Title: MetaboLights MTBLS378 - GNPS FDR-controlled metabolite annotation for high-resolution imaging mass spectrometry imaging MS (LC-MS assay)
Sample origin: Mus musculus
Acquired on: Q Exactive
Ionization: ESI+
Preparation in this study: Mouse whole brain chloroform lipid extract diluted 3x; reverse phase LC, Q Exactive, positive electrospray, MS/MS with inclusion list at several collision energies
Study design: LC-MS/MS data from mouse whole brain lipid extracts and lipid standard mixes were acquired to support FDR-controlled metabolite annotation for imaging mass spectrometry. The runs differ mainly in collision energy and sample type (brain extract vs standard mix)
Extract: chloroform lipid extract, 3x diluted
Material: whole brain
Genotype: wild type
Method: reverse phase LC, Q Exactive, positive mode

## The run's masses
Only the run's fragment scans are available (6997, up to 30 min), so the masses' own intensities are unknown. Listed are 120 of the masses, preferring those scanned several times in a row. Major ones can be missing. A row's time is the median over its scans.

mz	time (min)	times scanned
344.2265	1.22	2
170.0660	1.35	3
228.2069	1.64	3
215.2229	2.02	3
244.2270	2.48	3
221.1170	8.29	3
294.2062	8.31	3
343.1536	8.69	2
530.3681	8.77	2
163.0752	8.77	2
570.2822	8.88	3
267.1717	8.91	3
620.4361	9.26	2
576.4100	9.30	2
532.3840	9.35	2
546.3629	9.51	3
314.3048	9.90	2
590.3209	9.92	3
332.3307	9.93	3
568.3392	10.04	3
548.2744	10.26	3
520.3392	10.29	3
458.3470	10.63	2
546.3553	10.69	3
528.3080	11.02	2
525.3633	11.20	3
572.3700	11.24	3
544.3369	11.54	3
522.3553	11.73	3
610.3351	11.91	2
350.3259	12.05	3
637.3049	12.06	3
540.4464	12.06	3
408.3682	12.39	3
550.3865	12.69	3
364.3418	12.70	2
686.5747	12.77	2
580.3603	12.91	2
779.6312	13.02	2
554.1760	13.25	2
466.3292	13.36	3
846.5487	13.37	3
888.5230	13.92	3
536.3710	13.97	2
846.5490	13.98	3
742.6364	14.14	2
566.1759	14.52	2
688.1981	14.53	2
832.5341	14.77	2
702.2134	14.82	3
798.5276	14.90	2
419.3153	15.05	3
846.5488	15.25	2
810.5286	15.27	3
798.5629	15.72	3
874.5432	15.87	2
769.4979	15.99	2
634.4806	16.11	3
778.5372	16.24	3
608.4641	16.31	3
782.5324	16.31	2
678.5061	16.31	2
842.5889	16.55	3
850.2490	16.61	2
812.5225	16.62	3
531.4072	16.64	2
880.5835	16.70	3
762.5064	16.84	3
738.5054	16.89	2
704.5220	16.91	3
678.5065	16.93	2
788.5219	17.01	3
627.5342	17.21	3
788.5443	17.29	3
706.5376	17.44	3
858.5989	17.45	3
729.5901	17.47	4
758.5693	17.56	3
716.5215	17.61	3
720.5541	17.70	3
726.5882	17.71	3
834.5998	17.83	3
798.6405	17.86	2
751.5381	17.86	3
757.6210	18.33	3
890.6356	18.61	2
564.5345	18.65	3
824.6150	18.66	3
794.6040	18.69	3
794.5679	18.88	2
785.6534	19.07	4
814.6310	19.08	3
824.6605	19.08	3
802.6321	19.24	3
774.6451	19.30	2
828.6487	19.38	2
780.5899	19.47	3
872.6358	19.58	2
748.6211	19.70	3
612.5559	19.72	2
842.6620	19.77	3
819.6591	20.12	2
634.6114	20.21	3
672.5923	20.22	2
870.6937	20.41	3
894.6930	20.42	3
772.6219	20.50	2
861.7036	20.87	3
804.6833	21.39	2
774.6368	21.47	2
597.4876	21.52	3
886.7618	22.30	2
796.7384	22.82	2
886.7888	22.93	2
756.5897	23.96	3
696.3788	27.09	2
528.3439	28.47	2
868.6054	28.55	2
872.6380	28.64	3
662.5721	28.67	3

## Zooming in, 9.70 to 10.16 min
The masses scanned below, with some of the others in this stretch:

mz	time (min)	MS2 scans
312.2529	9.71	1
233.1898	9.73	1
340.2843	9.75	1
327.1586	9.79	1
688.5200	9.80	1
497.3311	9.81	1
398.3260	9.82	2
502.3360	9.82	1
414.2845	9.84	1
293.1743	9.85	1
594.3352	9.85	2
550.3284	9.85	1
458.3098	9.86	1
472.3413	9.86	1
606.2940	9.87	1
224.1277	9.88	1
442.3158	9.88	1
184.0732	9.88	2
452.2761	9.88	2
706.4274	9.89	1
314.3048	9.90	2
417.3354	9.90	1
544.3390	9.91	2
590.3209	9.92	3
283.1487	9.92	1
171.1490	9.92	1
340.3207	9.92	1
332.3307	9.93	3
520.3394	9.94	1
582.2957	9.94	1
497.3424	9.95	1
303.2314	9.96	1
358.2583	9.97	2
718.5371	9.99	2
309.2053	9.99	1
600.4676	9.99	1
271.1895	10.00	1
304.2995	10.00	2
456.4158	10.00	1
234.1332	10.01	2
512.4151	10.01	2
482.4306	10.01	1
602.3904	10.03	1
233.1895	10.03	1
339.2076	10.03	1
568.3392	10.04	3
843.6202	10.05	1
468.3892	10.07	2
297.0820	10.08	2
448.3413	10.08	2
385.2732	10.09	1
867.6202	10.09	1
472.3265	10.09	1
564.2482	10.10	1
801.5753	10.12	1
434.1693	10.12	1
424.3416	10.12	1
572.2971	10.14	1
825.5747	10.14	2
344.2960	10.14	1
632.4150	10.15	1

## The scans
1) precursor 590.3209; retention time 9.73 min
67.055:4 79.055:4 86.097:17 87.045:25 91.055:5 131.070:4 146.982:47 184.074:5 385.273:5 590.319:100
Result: Candidate ion formulas, none certain: C30H50NNaO7P+, score 0.51. If right, neutral C30H50NO7P, [M+Na]+. Under C30H50NNaO7P+: fragment formulas: 146.982 C2H5NaO4P+, 131.070 C6H11O3+, 91.055 C7H7+, 87.045 C4H7O2+, 86.097 C5H12N+, 79.055 C6H7+, 67.055 C5H7+.

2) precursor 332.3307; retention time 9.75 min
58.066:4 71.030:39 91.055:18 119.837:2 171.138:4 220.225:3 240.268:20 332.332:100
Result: The ion is C23H42N+.

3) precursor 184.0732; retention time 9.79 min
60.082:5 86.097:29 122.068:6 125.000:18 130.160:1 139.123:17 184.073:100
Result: The ion is C5H15NO4P+. Class: Organic phosphoric acids and derivatives.
Peaks: 60.082: C3H10N+ (C2H5O4P lost) | 86.097: C5H12N+ (H3PO4 lost) | 125.000: C2H6O4P+ (C3H9N lost)

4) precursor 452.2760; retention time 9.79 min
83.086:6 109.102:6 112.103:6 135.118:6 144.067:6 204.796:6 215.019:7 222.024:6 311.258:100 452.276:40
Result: LPE 16:1, C21H42NO7P, [M+H]+; lysophosphatidylethanolamine by its class-specific fragments. The chain is known only by its carbons and double bonds.
Peaks: 83.086: C6H11+ | 109.102: C8H13+ | 135.118: C10H15+ | 144.067: C6H10NO3+ | 311.258: C19H35O3+ (C2H8NO4P lost) | 452.276: C21H43NO7P+ precursor

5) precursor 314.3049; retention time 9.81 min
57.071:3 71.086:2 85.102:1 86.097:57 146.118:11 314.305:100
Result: Ion formula probably C19H40NO2+.
Peaks: 57.071: C4H9+ | 86.097: C5H12N+ | 146.118: C7H16NO2+ (C12H24 lost) | 314.305: C19H40NO2+ precursor
Chance of each structure for C19H39NO2 [M+H]+: 25% dodecyl 3-(diethylamino)propanoate, CCCCCCCCCCCCOC(=O)CCN(CC)CC | 75% other

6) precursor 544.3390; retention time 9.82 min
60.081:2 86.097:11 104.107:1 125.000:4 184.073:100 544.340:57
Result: Tentatively the lipid LPC 20:4 (C28H50NO7P, [M+H]+).
Peaks: 86.097: C5H12N+ | 544.340: C28H51NO7P+ precursor

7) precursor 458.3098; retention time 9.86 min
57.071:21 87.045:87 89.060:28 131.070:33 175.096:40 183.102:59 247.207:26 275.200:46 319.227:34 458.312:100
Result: Low-mass fragments fit 89.060 C4H9O2+, 87.045 C4H7O2+. Possible markers: 89.060 (polyethylene glycol unit).

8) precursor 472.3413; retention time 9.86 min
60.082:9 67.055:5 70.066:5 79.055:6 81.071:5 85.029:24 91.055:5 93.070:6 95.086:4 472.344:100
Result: The ion is C29H46NO4+. Class: Fatty Acyls.
Peaks: 60.082: C3H10N+ | 67.055: C5H7+ | 70.066: C4H8N+ | 79.055: C6H7+ | 81.071: C6H9+ | 85.029: C4H5O2+ | 91.055: C7H7+ | 93.070: C7H9+ | 95.086: C7H11+ | 472.344: C29H46NO4+ precursor

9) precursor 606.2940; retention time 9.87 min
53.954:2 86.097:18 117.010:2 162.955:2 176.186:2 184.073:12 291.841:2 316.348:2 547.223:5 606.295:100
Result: Tentatively the lipid LPC 22:6 (C30H50NO7P, [M+K]+). This ion alone may not settle the call.
Peaks: 86.097: C5H12N+ | 162.955: C2H5KO4P+ | 547.223: C27H41KO7P+ (C3H9N lost) | 606.295: C30H50KNO7P+ precursor

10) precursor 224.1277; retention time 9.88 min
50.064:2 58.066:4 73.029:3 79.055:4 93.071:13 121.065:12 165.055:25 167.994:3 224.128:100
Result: The ion is C12H18NO3+.
Peaks: 58.066: C3H8N+ (C9H10O3 lost) | 73.029: C3H5O2+ (C9H13NO lost) | 79.055: C6H7+ (C6H11NO3 lost) | 93.071: C7H9+ (C5H9NO3 lost) | 121.065: C8H9O+ (C4H9NO2 lost) | 165.055: C9H9O3+ (C3H9N lost) | 224.128: C12H18NO3+ precursor

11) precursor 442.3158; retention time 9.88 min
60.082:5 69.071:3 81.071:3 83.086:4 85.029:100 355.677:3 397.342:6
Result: Fragments are those of a acylcarnitine. Mass fits CAR 17:2;O2, C24H43NO6, as [M+H]+.
Peaks: 60.082: C3H10N+ | 83.086: C6H11+ | 85.029: C4H5O2+

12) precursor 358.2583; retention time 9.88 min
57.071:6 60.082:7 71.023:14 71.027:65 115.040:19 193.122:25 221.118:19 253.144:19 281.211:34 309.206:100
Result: Low-mass fragments fit 115.040 C5H7O3+, 60.082 C3H10N+.

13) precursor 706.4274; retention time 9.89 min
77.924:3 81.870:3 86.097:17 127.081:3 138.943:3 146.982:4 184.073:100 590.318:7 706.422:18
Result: Ion formula probably C35H65NO11P+.
Peaks: 86.097: C5H12N+

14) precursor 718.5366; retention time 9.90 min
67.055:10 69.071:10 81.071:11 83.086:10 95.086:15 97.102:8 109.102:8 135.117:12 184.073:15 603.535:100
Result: The ion is C39H77NO8P+.

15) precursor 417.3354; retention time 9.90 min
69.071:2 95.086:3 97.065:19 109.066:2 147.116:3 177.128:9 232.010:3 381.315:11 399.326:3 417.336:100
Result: C27H45O3+; most likely C27H44O3 as [M+H]+. No structure assigned. Class: Steroids and steroid derivatives.
Peaks: 69.071: C5H9+ | 95.086: C7H11+ | 97.065: C6H9O+ | 109.066: C7H9O+ | 147.116: C11H15+ | 177.128: C12H17O+ | 417.336: C27H45O3+ precursor
Chance of each structure for C27H44O3 [M+H]+: 25% 7alpha,26-dihydroxycholest-4-en-3-one, CC(CO)CCCC(C)C1CCC2C3C(O)CC4=CC(=O)CCC4(C)C3CCC12C | 5% 7alpha,25-dihydroxy-4-cholesten-3-one, CC(CCCC(C)(C)O)C1CCC2C3C(O)CC4=CC(=O)CCC4(C)C3CCC12C | 4% CC12CCC(=O)C=C1CC(CCCCCCCO)C1C2CCC2(C)C1CCC2(C)O | 3% 7alpha,24-dihydroxycholest-4-en-3-one, CC(C)C(O)CCC(C)C1CCC2C3C(O)CC4=CC(=O)CCC4(C)C3CCC12C | 63% other

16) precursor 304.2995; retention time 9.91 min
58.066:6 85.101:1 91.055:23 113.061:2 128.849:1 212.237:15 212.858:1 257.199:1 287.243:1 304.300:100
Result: [M]+ of C21H38N: Benzododecinium, CCCCCCCCCCCC[N+](C)(C)Cc1ccccc1, or an isomer much like it. Class: Benzene and substituted derivatives.
Peaks: 58.066: C3H8N+ | 91.055: C7H7+ | 212.237: C14H30N+ (C7H8 lost) | 304.300: C21H38N+ precursor
Chance of each structure for C21H38N [M]+: 48% Benzododecinium, CCCCCCCCCCCC[N+](C)(C)Cc1ccccc1 | 52% other

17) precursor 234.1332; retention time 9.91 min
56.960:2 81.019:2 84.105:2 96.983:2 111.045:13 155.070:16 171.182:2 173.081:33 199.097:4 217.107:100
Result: The ion is C10H20NO5+.
Peaks: 111.045: C6H7O2+ | 155.070: C8H11O3+ | 173.081: C8H13O4+ (C2H7NO lost) | 199.097: C10H15O4+ (H2O + NH3 lost) | 217.107: C10H17O5+ (NH3 lost)

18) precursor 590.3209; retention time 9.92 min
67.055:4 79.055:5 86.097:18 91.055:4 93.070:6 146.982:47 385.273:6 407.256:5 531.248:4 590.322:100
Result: Elutes with scan 9, and together they fit one molecule, C30H50NO7P, as [M+K]+ there and [M+Na]+ here. Tentatively the lipid LPC 22:6 (C30H50NO7P, [M+Na]+).
Peaks: 67.055: C5H7+ | 79.055: C6H7+ | 86.097: C5H12N+ | 91.055: C7H7+ | 93.070: C7H9+ | 146.982: C2H5NaO4P+ | 407.256: C18H41NaO6P+ (C12H9NO lost) | 590.322: C30H50NNaO7P+ precursor

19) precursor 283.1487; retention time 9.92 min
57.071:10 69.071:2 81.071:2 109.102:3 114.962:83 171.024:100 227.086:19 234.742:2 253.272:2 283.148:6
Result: C12H28O3PS+; most likely C12H27O3PS as [M+H]+. No structure assigned.
Peaks: 57.071: C4H9+ | 114.962: H4O3PS+ (C12H24 lost) | 171.024: C4H12O3PS+ (C8H16 lost) | 283.148: C12H28O3PS+ precursor
Chance of each structure for C12H27O3PS [M+H]+: 12% CCCCOP(=S)(OCCCC)OCCCC | 10% 1-[butoxy(butylsulfanyl)phosphoryl]oxybutane, CCCCOP(=O)(OCCCC)SCCCC | 5% CC(C)COP(=O)(OCC(C)C)SCC(C)C | 73% other

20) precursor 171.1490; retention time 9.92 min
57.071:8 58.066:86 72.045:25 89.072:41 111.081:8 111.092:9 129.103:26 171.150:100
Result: The ion is C9H19N2O+.
Peaks: 57.071: C4H9+ (C5H10N2O lost) | 58.066: C3H8N+ (C6H11NO lost) | 72.045: C3H6NO+ (C6H13N lost) | 89.072: C3H9N2O+ (C6H10 lost) | 111.081: C7H11O+ (C2H8N2 lost) | 111.092: C6H11N2+ (C3H8O lost) | 129.103: C6H13N2O+ (C3H6 lost) | 171.150: C9H19N2O+ precursor

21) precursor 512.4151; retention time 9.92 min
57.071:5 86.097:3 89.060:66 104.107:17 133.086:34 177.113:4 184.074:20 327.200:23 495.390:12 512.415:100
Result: Mass differences fit NH3 to 495.390. Low-mass fragments fit 104.107 C5H14NO+, 89.060 C4H9O2+, 86.097 C5H12N+, 57.071 C4H9+. Possible markers: 104.107 (choline), 89.060 (polyethylene glycol unit).

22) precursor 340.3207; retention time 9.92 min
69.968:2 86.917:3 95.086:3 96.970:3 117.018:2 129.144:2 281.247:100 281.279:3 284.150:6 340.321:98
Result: The ion is C21H42NO2+.
Peaks: 281.247: C18H33O2+ (C3H9N lost) | 340.321: C21H42NO2+ precursor

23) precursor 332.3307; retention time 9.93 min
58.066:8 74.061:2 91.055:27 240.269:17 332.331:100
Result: [M]+ of C23H42N: Benzyl-dimethyl-tetradecylammonium, CCCCCCCCCCCCCC[N+](C)(C)Cc1ccccc1, or an isomer much like it. Class: Benzene and substituted derivatives.
Peaks: 58.066: C3H8N+ | 91.055: C7H7+ | 240.269: C16H34N+ (C7H8 lost) | 332.331: C23H42N+ precursor

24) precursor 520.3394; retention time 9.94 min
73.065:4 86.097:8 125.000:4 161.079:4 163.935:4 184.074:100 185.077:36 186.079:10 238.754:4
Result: Probably LPC 18:2, C26H50NO7P, as [M+H]+.
Peaks: 73.065: C4H9O+ | 86.097: C5H12N+ | 125.000: C2H6O4P+

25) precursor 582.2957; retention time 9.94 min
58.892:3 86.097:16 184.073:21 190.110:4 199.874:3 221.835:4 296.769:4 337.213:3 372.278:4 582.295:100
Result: Elutes with scan 6, and together they fit one molecule, C28H50NO7P, as [M+H]+ there and [M+K]+ here. Without that clue: Candidate ion formulas, none certain: C35H40N3O5+, score 0.11. Low-mass fragments fit 86.097 C5H12N+.

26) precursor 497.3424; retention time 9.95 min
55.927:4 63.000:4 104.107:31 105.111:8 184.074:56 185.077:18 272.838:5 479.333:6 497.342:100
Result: Mass differences fit H2O to 479.333. Low-mass fragments fit 104.107 C5H14NO+. Possible markers: 104.107 (choline).

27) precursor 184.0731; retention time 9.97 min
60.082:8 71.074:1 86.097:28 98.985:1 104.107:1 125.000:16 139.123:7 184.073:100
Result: The ion is C5H15NO4P+.
Peaks: 60.082: C3H10N+ (C2H5O4P lost) | 86.097: C5H12N+ (H3PO4 lost) | 125.000: C2H6O4P+ (C3H9N lost)

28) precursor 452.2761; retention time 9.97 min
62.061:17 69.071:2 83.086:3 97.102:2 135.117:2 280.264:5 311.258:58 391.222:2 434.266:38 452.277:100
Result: Lipid: LPE 16:1 (C21H42NO7P, [M+H]+). The chain is known only by its carbons and double bonds.
Peaks: 62.061: C2H8NO+ | 83.086: C6H11+ | 135.117: C10H15+ | 280.264: C18H34NO+ (C3H9O6P lost) | 311.258: C19H35O3+ (C2H8NO4P lost) | 452.277: C21H43NO7P+ precursor

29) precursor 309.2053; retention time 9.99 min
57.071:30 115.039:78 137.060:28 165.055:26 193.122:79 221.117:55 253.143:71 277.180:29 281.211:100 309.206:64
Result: The ion is C18H29O4+.
Peaks: 57.071: C4H9+ | 115.039: C5H7O3+ (C13H22O lost) | 137.060: C8H9O2+ (C10H20O2 lost) | 165.055: C9H9O3+ (C9H20O lost) | 193.122: C12H17O2+ (C6H12O2 lost) | 221.117: C13H17O3+ (C5H12O lost) | 277.180: C17H25O3+ (CH4O lost) | 281.211: C17H29O3+ (CO lost) | 309.206: C18H29O4+ precursor

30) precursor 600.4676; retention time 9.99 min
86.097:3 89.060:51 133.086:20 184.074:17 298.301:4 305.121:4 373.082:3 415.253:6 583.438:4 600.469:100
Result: Low-mass fragments fit 133.086 C6H13O3+, 89.060 C4H9O2+, 86.097 C5H12N+. Possible markers: 133.086 (polyethylene glycol unit), 89.060 (polyethylene glycol unit).

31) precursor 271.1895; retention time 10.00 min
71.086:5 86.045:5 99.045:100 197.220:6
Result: Ion formula probably C15H27O4+.
Peaks: 71.086: C5H11+ | 99.045: C5H7O2+ (C10H20O2 lost)
Chance of each structure: 7% [(2S,3S,4R)-2,3,4,5-tetrahydroxypentyl] decanoate, CCCCCCCCCC(=O)OCC(O)C(O)C(O)CO as [M+H-2H2O]+ | 3% (2-methyl-1,3-dioxol-4-yl)methyl decanoate, CCCCCCCCCC(=O)OCC1=COC(C)O1 as [M+H]+ | 90% other

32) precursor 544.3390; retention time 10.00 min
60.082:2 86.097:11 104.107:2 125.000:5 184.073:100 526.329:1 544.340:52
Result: The ion is C28H51NO7P+. Class: Glycerophospholipids.
Peaks: 86.097: C5H12N+ | 125.000: C2H6O4P+ | 544.340: C28H51NO7P+ precursor

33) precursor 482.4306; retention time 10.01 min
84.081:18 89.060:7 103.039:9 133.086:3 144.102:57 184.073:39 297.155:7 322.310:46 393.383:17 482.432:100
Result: Low-mass fragments fit 103.039 C4H7O3+, 89.060 C4H9O2+, 84.081 C5H10N+. Possible markers: 84.081 (lysine or pipecolate immonium).

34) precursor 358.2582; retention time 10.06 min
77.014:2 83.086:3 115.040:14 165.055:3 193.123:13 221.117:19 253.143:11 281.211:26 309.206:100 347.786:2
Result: Ion formula probably C19H36NO5+.

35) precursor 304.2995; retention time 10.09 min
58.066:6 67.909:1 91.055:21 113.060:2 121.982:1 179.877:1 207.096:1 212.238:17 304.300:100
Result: [M]+ of C21H38N: Benzododecinium, CCCCCCCCCCCC[N+](C)(C)Cc1ccccc1, or an isomer much like it. Class: Benzene and substituted derivatives.
Peaks: 58.066: C3H8N+ | 91.055: C7H7+ | 212.238: C14H30N+ (C7H8 lost) | 304.300: C21H38N+ precursor
Chance of each structure for C21H38N [M]+: 48% Benzododecinium, CCCCCCCCCCCC[N+](C)(C)Cc1ccccc1 | 52% other

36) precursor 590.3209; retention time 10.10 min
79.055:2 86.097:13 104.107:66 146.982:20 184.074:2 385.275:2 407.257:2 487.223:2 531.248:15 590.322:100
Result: This mass peaks at the same time as that of scan 9, and the two masses fit one molecule, C30H50NO7P, as [M+K]+ there and [M+Na]+ here. Tentatively the lipid LPC 22:6 (C30H50NO7P, [M+Na]+).
Peaks: 86.097: C5H12N+ | 104.107: C5H14NO+ | 146.982: C2H5NaO4P+ | 590.322: C30H50NNaO7P+ precursor

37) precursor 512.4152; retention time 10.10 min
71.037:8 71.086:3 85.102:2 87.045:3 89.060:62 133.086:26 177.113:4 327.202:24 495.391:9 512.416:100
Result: C26H58NO8+; most likely C26H54O8 as [M+NH4]+. No structure assigned. Class: Organooxygen compounds.
Peaks: 71.086: C5H11+ | 87.045: C4H7O2+ | 89.060: C4H9O2+ | 133.086: C6H13O3+ | 177.113: C8H17O4+ | 327.202: C14H31O8+ (C12H27N lost) | 495.391: C26H55O8+ (NH3 lost) | 512.416: C26H58NO8+ precursor

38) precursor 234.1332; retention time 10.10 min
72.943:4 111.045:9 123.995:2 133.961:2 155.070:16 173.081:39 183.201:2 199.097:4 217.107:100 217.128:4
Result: The ion is C10H20NO5+.
Peaks: 111.045: C6H7O2+ | 173.081: C8H13O4+ (C2H7NO lost) | 199.097: C10H15O4+ (H2O + NH3 lost) | 217.107: C10H17O5+ (NH3 lost)

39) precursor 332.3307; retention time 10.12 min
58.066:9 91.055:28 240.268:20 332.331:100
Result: [M]+ of C23H42N: Benzyl-dimethyl-tetradecylammonium, CCCCCCCCCCCCCC[N+](C)(C)Cc1ccccc1, or an isomer much like it. Class: Benzene and substituted derivatives.
Peaks: 58.066: C3H8N+ | 91.055: C7H7+ | 332.331: C23H42N+ precursor

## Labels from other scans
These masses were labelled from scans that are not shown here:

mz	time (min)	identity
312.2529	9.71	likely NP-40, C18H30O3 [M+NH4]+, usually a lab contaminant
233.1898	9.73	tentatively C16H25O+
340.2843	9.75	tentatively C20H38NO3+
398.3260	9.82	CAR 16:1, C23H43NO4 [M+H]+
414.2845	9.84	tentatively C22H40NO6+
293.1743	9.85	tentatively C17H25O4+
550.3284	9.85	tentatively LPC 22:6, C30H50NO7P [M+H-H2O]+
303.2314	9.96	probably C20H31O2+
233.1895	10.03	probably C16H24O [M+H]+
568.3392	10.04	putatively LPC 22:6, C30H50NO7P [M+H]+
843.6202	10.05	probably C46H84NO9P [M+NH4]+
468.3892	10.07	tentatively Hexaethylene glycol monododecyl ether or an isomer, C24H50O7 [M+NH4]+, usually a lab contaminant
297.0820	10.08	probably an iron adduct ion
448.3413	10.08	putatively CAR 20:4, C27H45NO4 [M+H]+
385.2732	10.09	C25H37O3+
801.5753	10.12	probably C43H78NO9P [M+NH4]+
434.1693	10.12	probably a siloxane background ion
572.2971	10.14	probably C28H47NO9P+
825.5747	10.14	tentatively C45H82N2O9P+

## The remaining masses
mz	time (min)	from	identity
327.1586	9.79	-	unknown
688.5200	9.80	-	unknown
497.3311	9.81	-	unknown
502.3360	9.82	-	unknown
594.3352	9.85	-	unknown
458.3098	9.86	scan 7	unknown
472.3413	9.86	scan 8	C29H46NO4+
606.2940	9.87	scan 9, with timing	probably [M+K]+ of the molecule that gives 590.3209 (tentatively LPC 22:6)
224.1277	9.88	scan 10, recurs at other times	C12H18NO3+ (perhaps background, or a peak's tail)
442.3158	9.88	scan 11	CAR 17:2;O2, C24H43NO6 [M+H]+
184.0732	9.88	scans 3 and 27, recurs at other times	C5H15NO4P+ (perhaps background, or a peak's tail)
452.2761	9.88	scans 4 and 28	LPE 16:1, C21H42NO7P [M+H]+
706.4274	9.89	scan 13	tentatively C35H65NO11P+
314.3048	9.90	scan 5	tentatively C19H40NO2+
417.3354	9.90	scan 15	probably C27H44O3 [M+H]+
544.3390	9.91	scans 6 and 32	tentatively LPC 20:4, C28H50NO7P [M+H]+
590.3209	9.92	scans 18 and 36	tentatively LPC 22:6, C30H50NO7P [M+Na]+
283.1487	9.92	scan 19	probably C12H27O3PS [M+H]+
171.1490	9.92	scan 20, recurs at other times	C9H19N2O+ (perhaps background, or a peak's tail)
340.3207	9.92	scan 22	C21H42NO2+
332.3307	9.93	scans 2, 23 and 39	Benzyl-dimethyl-tetradecylammonium or an isomer, C23H42N [M]+, usually a lab contaminant
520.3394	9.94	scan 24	likely LPC 18:2, C26H50NO7P [M+H]+
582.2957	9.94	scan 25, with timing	probably [M+K]+ of the molecule that gives 544.3390 (tentatively LPC 20:4)
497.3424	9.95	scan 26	unknown
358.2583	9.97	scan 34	tentatively C19H36NO5+
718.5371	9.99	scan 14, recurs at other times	probably C39H77NO8P+ (perhaps background, or a peak's tail)
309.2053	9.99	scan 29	C18H29O4+
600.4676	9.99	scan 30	unknown
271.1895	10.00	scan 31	tentatively C15H27O4+
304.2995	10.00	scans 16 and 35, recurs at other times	Benzododecinium or an isomer, C21H38N [M]+, usually a lab contaminant (perhaps background, or a peak's tail)
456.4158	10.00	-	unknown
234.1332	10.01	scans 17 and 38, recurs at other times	C10H20NO5+ (perhaps background, or a peak's tail)
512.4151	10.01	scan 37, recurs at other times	probably C26H54O8 [M+NH4]+ (perhaps background, or a peak's tail)
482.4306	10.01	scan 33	unknown
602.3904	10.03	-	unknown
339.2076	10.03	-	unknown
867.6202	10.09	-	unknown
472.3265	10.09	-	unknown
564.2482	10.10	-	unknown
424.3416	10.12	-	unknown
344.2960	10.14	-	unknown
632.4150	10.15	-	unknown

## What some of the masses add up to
- At 9.91 min, 2 masses probably come from one molecule, tentatively LPC 20:4 (C28H50NO7P): 544.3390 [M+H]+ and 582.2957 [M+K]+.
- At 9.92 min, 2 masses probably come from one molecule, tentatively LPC 22:6 (C30H50NO7P): 590.3209 [M+Na]+ and 606.2940 [M+K]+.